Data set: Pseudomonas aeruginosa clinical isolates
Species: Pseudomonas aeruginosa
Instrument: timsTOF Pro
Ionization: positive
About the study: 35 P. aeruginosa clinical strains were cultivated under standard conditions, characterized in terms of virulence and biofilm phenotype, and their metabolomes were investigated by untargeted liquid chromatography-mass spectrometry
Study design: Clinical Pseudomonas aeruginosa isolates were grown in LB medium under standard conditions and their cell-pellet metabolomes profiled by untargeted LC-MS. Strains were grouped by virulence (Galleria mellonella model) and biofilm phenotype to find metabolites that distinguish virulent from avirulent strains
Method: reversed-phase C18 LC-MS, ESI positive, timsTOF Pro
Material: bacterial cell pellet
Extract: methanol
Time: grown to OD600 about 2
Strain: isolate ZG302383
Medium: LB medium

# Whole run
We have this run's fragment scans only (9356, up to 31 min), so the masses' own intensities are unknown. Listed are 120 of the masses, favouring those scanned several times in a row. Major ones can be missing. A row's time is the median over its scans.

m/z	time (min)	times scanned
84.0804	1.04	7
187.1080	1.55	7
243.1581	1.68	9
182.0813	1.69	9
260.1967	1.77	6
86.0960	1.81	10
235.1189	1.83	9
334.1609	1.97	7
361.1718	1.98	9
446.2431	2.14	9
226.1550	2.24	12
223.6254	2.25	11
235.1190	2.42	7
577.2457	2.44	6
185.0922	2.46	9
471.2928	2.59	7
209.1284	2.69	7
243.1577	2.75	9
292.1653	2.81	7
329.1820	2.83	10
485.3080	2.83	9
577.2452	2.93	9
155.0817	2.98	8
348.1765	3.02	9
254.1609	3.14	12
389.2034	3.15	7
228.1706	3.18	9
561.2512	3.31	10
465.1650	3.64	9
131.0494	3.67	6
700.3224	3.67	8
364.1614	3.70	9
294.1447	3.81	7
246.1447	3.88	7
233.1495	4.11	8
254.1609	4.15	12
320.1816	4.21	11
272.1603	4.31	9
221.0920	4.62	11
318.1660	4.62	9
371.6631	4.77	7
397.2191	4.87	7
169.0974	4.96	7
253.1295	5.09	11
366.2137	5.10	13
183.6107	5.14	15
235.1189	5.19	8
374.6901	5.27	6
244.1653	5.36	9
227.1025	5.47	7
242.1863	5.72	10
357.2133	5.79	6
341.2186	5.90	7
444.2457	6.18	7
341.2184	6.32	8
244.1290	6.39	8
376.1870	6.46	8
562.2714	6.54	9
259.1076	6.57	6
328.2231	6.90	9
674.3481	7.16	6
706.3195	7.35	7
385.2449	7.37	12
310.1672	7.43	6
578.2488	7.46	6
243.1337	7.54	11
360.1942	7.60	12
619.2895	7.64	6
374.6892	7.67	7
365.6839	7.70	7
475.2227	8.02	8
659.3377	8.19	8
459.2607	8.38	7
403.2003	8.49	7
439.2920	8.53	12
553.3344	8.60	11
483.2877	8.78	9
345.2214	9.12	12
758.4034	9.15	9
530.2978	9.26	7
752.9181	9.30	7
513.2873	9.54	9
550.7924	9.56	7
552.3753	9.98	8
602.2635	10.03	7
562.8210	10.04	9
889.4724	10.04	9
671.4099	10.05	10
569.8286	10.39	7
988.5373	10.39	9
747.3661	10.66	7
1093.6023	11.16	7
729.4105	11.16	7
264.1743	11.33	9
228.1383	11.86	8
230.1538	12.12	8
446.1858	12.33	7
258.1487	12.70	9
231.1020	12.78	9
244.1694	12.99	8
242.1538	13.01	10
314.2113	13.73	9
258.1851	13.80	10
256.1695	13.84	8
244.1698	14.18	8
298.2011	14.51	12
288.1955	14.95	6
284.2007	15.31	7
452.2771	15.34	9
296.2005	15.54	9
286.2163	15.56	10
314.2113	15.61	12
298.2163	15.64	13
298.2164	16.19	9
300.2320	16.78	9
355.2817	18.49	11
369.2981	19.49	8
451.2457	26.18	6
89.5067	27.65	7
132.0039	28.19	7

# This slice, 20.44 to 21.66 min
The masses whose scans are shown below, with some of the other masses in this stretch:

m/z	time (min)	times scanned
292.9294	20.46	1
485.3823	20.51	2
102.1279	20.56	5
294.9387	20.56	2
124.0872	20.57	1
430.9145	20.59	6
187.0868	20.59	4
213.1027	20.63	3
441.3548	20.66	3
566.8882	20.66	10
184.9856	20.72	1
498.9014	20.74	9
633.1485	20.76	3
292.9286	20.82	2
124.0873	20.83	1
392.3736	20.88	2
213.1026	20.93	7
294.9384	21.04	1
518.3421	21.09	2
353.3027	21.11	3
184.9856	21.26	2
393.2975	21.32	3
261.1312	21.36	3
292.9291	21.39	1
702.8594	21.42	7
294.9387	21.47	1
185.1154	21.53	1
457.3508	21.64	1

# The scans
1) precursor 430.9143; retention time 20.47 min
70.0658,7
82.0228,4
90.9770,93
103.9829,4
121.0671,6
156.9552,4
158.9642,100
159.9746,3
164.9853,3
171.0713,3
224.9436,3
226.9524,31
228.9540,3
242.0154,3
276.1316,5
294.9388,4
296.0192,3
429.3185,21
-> Likely salt cluster ion.

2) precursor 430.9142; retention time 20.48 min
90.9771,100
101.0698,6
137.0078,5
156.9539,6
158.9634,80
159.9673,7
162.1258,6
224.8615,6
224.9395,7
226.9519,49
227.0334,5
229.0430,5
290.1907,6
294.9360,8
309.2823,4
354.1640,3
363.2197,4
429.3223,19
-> Likely salt cluster ion.

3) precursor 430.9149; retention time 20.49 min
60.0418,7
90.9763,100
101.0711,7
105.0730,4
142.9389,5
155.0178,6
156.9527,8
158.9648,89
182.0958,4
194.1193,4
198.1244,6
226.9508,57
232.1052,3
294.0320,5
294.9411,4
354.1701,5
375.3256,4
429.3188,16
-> Likely salt cluster ion.

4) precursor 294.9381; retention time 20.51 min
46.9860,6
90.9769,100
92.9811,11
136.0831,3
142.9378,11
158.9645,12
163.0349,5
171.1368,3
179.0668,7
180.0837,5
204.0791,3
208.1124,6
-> Likely salt cluster ion.

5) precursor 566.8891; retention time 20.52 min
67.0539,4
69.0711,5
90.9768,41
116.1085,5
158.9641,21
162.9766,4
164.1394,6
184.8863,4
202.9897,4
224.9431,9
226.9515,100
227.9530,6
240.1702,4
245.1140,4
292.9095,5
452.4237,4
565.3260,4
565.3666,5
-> Likely salt cluster ion.

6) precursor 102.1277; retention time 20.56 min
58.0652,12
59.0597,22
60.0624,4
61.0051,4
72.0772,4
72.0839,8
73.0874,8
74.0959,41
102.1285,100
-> Ion C6H16N+, likely [M+H]+ of C6H15N; structure open.
Chance of each structure for C6H15N [M+H]+: Triethylamine, CCN(CC)CC (51%); hexylamine, CCCCCCN (3%); other (46%)
Peaks: 58.0652 = C3H8N+ (loss of C3H8); 74.0959 = C4H12N+ (loss of C2H4); 102.1285 = C6H16N+ (precursor)

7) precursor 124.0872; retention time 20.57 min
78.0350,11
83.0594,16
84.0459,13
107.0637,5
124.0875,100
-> Tentative composition C6H10N3+.

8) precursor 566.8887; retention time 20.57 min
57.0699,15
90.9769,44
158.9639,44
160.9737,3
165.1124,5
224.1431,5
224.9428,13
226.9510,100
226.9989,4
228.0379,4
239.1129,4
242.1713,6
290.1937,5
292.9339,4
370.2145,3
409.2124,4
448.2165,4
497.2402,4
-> Likely salt cluster ion.

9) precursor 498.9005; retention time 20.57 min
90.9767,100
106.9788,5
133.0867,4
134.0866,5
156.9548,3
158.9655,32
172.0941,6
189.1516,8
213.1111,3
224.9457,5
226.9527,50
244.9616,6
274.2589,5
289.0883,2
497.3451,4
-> Likely salt cluster ion.

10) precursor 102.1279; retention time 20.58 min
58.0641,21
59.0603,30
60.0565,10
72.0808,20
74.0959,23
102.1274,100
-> Ion C6H16N+, likely [M+H]+ of C6H15N; structure open.

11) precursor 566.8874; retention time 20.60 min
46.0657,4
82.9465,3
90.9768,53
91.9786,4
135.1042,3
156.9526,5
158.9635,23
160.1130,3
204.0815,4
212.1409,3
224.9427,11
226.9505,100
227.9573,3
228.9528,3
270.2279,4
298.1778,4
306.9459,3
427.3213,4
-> Likely salt cluster ion.

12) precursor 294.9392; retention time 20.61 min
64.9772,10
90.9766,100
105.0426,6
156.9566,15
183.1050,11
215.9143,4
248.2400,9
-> Likely salt cluster ion.

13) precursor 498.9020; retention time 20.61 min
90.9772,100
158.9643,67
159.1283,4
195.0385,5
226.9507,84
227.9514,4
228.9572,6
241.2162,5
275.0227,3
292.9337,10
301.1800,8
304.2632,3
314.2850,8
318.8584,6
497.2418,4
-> Likely salt cluster ion.

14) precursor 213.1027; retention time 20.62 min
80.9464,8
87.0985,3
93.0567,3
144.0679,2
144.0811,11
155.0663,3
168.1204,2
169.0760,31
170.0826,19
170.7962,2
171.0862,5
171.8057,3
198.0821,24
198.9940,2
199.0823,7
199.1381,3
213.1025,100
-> The ion is C13H13N2O+. This scan alone may not settle the call.

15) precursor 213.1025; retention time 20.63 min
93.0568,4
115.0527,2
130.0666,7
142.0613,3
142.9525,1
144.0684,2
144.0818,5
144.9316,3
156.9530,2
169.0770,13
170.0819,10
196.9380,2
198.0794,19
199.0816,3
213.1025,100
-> [M+H]+ of C13H12N2O; a weak lead is Harmine, COc1ccc2c(c1)[nH]c1c(C)nccc12 or something close to it. This scan alone may not settle the call.
Chance of each structure for C13H12N2O [M+H]+: Harmine, COc1ccc2c(c1)[nH]c1c(C)nccc12 (39%); 6-Methoxyharman, COc1ccc2[nH]c3c(C)nccc3c2c1 (9%); other (52%)
Peaks: 93.0568 = C6H7N+•; 144.0684 = C9H8N2+•; 144.0818 = C10H10N+ (loss of C3H3NO); 169.0770 = C11H9N2+ (loss of C2H4O); 198.0794 = C12H10N2O+•; 213.1025 = C13H13N2O+ (precursor)

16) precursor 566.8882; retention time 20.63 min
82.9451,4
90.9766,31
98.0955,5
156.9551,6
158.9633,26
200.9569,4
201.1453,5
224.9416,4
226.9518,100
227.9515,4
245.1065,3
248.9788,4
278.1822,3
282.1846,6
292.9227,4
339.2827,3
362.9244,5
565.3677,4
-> Likely salt cluster ion.

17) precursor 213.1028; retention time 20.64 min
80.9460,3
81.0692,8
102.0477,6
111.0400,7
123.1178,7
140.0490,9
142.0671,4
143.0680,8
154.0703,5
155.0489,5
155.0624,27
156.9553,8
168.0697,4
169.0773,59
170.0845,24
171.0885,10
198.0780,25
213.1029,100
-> Ion C13H13N2O+, likely [M+H]+ of C13H12N2O; structure open. This scan alone may not settle the call.
Chance of each structure for C13H12N2O [M+H]+: Harmine, COc1ccc2c(c1)[nH]c1c(C)nccc12 (28%); 6-Methoxyharman, COc1ccc2[nH]c3c(C)nccc3c2c1 (11%); other (61%)
Peaks: 81.0692 = C6H9+; 140.0490 = C10H6N+ (loss of C3H7NO); 155.0489 = C11H7O+ (loss of C2H6N2); 169.0773 = C11H9N2+ (loss of C2H4O); 170.0845 = C11H10N2+•; 213.1029 = C13H13N2O+ (precursor)

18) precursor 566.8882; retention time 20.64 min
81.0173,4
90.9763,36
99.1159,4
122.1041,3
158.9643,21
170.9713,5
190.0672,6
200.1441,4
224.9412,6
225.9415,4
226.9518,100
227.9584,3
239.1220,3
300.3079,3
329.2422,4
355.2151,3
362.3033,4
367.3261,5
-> Likely salt cluster ion.

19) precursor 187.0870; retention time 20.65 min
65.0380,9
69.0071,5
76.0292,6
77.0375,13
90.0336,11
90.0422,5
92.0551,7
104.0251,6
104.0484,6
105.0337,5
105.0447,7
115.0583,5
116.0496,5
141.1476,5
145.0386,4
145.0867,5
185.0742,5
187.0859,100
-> The ion is C11H11N2O+. This scan alone may not settle the call.

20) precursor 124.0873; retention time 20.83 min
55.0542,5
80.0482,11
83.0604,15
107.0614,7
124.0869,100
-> The ion is C6H10N3+.
Peaks: 55.0542 = C4H7+ (loss of C2H3N3); 83.0604 = C4H7N2+ (loss of C2H3N); 107.0614 = C6H7N2+ (loss of NH3); 124.0869 = C6H10N3+ (precursor)

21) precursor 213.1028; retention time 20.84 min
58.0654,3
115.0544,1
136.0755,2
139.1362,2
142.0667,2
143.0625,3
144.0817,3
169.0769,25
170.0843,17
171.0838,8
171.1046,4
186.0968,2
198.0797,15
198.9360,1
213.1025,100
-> Tentative: Harmine (C13H12N2O, [M+H]+), COc1ccc2c(c1)[nH]c1c(C)nccc12, or a close isomer.
Peaks: 144.0817 = C10H10N+ (loss of C3H3NO); 169.0769 = C11H9N2+ (loss of C2H4O); 170.0843 = C11H10N2+•; 198.0797 = C12H10N2O+•; 213.1025 = C13H13N2O+ (precursor)

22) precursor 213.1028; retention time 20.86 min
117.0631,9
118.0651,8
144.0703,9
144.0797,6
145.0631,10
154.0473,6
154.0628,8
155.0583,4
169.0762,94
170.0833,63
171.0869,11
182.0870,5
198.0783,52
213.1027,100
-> C13H12N2O, seen as [M+H]+. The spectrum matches Harmine, COc1ccc2c(c1)[nH]c1c(C)nccc12 (MSI level 2).
Peaks: 118.0651 = C8H8N+ (loss of C5H5NO); 169.0762 = C11H9N2+ (loss of C2H4O); 170.0833 = C11H10N2+•; 198.0783 = C12H10N2O+•; 213.1027 = C13H13N2O+ (precursor)

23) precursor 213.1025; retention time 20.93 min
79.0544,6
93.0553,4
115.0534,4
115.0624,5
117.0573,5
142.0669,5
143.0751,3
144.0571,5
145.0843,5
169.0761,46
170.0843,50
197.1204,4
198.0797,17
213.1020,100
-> Tentative: Harmine (C13H12N2O, [M+H]+), n1ccc2c([nH]c3cc(OC)ccc32)c1C, or a close isomer.
Peaks: 115.0534 = C9H7+ (loss of C4H6N2O); 169.0761 = C11H9N2+ (loss of C2H4O); 170.0843 = C11H10N2+•; 198.0797 = C12H10N2O+•; 213.1020 = C13H13N2O+ (precursor)

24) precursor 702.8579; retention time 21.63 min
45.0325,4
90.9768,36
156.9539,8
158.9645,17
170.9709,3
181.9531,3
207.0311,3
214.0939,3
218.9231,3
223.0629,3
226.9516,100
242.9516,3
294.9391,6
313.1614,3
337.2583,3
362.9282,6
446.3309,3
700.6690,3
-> Reads as salt cluster ion (C7H14O21P2Na9+). This scan alone may not settle the call.

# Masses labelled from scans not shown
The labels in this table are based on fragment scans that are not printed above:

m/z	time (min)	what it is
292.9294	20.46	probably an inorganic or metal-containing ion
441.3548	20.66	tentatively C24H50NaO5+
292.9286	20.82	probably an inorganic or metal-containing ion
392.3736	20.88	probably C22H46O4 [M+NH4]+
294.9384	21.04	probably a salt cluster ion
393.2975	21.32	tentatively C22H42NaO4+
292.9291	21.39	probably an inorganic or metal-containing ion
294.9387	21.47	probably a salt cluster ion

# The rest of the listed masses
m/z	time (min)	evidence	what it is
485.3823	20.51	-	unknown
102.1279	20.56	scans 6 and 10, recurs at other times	probably C6H15N [M+H]+ (perhaps background, or a peak's tail)
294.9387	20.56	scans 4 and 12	probably a salt cluster ion
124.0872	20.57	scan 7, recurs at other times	tentatively C6H10N3+ (perhaps background, or a peak's tail)
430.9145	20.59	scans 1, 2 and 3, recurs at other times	probably a salt cluster ion (perhaps background, or a peak's tail)
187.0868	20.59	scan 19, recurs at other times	probably C11H11N2O+ (perhaps background, or a peak's tail)
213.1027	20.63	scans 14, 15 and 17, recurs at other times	tentatively Harmine or an isomer, C13H12N2O [M+H]+ (perhaps background, or a peak's tail)
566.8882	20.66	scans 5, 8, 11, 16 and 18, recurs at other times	probably a salt cluster ion (perhaps background, or a peak's tail)
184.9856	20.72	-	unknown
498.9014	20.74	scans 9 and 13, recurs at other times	probably a salt cluster ion (perhaps background, or a peak's tail)
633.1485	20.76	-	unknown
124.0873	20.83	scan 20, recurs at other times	C6H10N3+ (perhaps background, or a peak's tail)
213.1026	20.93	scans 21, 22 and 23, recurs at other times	putatively Harmine, C13H12N2O [M+H]+ (perhaps background, or a peak's tail)
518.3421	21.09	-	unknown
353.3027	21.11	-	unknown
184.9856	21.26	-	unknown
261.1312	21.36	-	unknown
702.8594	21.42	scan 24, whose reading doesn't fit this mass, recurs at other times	unknown (perhaps background, or a peak's tail)
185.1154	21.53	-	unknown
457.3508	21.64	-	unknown